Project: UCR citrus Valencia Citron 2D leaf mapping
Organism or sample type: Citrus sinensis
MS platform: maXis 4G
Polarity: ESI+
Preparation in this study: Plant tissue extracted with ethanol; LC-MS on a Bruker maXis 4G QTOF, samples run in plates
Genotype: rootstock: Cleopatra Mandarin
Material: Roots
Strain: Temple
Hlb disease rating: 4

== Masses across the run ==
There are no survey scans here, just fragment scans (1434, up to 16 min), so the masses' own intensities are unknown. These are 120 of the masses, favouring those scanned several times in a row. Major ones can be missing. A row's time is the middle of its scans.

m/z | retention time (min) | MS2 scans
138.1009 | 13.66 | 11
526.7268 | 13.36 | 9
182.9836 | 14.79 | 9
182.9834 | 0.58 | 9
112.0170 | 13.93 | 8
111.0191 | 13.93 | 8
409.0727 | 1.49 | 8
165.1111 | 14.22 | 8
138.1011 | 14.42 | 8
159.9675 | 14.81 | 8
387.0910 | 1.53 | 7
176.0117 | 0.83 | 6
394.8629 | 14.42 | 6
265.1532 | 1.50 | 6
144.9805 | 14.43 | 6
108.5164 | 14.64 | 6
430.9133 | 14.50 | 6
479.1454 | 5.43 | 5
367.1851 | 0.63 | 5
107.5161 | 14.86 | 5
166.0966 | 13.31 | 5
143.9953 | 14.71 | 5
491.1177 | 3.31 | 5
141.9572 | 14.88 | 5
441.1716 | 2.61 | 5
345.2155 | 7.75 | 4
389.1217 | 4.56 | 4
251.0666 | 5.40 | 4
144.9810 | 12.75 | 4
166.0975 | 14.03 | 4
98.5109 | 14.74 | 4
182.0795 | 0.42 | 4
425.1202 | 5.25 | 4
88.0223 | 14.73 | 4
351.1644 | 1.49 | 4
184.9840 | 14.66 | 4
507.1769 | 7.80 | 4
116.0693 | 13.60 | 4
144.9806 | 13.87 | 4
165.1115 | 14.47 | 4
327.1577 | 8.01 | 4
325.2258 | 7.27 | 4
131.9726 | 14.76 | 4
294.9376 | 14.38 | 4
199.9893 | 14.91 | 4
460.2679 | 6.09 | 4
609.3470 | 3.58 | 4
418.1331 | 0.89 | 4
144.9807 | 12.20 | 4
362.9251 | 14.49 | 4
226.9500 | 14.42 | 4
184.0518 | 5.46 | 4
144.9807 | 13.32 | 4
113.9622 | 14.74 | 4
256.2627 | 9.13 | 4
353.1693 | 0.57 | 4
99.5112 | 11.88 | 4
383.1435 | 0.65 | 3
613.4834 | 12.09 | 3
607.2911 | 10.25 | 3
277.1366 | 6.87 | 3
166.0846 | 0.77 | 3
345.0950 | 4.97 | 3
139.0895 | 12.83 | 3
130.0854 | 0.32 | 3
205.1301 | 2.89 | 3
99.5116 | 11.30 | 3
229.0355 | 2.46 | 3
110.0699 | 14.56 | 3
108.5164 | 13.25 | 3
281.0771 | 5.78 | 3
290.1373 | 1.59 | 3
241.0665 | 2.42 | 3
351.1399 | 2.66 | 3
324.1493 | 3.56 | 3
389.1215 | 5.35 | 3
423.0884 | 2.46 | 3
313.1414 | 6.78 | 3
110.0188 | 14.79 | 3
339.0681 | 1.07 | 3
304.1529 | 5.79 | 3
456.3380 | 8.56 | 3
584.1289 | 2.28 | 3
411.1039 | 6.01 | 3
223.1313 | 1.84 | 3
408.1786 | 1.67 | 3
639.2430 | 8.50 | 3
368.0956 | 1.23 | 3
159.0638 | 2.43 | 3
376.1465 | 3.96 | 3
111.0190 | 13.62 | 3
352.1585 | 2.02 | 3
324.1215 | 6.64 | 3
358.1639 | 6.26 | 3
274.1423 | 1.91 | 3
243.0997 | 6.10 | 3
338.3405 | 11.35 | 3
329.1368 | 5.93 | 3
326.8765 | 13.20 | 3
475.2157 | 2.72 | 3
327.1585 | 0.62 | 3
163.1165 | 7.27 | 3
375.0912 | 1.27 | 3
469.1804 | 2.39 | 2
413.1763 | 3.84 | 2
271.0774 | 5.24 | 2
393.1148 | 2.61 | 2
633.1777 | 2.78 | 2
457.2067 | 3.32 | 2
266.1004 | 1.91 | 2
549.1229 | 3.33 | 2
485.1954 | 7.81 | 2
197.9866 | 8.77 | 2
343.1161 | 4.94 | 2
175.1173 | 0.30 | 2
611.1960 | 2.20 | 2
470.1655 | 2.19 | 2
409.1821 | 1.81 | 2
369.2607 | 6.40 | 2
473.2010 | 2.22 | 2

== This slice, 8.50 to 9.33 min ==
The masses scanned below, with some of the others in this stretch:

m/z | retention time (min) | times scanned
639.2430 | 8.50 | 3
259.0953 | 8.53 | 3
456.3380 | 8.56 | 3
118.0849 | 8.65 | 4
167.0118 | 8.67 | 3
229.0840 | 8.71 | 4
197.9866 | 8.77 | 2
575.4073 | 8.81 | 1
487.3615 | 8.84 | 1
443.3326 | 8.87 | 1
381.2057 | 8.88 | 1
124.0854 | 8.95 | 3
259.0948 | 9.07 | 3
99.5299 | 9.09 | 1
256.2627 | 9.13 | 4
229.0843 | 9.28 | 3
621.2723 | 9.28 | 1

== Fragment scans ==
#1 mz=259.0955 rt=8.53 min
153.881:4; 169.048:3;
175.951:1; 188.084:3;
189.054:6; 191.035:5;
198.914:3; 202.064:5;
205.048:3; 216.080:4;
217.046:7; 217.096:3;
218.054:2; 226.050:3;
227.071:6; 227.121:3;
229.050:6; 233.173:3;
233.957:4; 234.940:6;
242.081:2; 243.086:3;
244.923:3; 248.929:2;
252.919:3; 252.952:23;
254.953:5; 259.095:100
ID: The ion is C15H15O4+. This scan alone may not settle the call.

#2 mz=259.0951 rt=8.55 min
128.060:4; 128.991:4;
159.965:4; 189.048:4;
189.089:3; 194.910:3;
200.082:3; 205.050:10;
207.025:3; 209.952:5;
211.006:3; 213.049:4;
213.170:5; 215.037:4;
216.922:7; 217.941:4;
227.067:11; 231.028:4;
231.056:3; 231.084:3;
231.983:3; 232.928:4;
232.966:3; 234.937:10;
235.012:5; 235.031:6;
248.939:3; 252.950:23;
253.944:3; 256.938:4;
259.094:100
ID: The ion is C15H15O4+. This scan alone may not settle the call.

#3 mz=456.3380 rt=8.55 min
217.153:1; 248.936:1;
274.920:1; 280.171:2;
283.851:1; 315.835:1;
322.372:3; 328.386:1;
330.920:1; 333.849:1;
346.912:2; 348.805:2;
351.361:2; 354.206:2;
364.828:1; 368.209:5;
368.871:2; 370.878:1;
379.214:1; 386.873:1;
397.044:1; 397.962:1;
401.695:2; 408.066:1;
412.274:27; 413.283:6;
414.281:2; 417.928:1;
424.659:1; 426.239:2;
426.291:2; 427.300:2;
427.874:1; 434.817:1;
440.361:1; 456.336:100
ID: [M]+ of C31H42N3, probably ethyl violet, CCN(CC)c1ccc(C(=C2C=CC(=[N+](CC)CC)C=C2)c2ccc(N(CC)CC)cc2)cc1. Estimated probability 0.83.
Peaks: 412.274: C28H34N3+; 426.291: C29H36N3+; 456.336: C31H42N3+ (precursor)
Candidates for C31H42N3 [M]+, with the chance of each: 83% ethyl violet, CCN(CC)c1ccc(C(=C2C=CC(=[N+](CC)CC)C=C2)c2ccc(N(CC)CC)cc2)cc1; 17% not listed

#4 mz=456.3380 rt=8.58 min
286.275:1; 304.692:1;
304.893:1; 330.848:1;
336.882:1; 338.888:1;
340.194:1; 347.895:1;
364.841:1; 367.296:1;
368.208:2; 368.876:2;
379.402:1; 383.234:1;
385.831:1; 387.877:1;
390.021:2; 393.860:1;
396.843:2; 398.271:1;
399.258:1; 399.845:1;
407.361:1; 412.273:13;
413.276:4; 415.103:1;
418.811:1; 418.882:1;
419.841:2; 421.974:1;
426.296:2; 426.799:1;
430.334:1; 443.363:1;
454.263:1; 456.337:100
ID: Ion C31H42N3+, likely [M]+ of C31H42N3; structure open.

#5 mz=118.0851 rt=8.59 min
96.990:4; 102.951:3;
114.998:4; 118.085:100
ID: Best ion formula, uncertain: C5H12NO2+. This scan alone may not settle the call.

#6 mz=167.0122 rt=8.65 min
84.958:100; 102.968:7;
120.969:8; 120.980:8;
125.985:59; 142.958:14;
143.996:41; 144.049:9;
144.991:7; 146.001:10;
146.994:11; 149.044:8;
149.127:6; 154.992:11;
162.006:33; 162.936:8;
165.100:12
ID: Likely inorganic or metal-containing ion. Estimated probability 0.80.

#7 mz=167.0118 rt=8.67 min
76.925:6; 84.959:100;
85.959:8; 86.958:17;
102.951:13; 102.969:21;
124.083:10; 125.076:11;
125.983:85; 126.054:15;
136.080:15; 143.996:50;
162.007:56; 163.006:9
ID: Probably not a sample metabolite as such: calcium adduct ion, CaC5H7N2O2+. This scan alone may not settle the call. Estimated probability 0.84.

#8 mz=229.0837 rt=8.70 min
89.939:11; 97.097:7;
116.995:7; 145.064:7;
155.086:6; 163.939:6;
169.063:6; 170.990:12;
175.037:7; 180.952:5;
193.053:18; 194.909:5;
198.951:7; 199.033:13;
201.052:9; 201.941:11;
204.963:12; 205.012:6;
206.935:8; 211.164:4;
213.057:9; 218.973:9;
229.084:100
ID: The ion is C14H13O3+. This scan alone may not settle the call.

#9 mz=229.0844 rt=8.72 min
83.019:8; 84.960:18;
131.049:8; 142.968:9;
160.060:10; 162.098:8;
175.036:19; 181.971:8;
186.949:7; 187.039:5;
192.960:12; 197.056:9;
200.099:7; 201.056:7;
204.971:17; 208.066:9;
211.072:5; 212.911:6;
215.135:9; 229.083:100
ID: The ion is C14H13O3+. This scan alone may not settle the call.

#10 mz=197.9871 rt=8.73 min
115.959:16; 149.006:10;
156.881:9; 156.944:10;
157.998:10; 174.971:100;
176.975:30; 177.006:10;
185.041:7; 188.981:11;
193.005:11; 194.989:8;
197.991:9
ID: Likely inorganic or metal-containing ion. This scan alone may not settle the call. Estimated probability 0.78.

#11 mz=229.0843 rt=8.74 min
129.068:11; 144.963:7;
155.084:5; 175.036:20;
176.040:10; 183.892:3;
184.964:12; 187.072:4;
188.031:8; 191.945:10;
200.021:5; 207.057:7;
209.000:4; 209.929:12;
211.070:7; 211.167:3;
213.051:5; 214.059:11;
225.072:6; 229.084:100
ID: The ion is C14H13O3+. This scan alone may not settle the call.

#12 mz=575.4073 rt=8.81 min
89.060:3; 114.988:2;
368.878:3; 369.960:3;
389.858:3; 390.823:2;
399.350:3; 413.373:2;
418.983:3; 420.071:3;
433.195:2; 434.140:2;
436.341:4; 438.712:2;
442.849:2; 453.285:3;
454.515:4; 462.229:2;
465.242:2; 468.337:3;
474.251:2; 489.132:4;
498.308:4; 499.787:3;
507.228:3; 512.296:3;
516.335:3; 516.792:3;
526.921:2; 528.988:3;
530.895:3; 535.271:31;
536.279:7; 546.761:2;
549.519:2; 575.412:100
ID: Mass differences fit C3H9N to 516.335. Fragments with one fitting formula: 89.060 C4H9O2+. No formula scored well. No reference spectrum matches.

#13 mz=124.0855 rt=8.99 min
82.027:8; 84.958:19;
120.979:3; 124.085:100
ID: Likely inorganic or metal-containing ion. This scan alone may not settle the call. Estimated probability 0.75.

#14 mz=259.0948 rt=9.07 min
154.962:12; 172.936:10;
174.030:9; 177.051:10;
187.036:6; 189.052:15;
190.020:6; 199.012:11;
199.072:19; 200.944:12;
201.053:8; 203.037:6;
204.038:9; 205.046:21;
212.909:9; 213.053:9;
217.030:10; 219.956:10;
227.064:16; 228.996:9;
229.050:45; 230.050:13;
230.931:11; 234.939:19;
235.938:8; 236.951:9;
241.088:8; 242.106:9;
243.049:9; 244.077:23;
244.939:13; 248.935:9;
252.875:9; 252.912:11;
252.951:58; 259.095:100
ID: The ion is C15H15O4+. This scan alone may not settle the call. Much of the strong signal is not assigned to this ion.

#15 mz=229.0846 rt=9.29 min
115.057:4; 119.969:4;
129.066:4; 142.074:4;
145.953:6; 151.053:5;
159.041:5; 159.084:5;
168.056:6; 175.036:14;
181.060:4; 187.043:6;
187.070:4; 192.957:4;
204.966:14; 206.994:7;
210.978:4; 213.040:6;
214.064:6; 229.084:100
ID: The ion is C14H13O3+. This scan alone may not settle the call.

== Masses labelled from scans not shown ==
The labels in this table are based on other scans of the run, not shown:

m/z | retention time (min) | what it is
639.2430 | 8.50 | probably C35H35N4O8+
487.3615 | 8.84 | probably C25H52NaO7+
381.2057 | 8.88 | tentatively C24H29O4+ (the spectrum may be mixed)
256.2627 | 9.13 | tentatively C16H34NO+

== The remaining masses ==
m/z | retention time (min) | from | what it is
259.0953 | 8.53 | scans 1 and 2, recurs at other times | probably C15H15O4+ (perhaps background, or a peak's tail)
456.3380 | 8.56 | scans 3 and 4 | likely ethyl violet, C31H42N3 [M]+, usually a lab contaminant
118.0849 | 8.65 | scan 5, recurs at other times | tentatively C5H12NO2+ (perhaps background, or a peak's tail)
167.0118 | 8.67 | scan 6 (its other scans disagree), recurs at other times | probably an inorganic or metal-containing ion (perhaps background, or a peak's tail)
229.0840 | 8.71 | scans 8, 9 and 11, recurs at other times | probably C14H13O3+ (perhaps background, or a peak's tail)
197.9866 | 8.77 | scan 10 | probably an inorganic or metal-containing ion
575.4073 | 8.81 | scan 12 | unknown
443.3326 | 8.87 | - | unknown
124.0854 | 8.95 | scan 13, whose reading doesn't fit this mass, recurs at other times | unknown (perhaps background, or a peak's tail)
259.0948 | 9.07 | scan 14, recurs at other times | probably C15H15O4+ (the spectrum may be mixed) (perhaps background, or a peak's tail)
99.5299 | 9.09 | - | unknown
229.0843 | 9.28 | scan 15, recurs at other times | probably C14H13O3+ (perhaps background, or a peak's tail)
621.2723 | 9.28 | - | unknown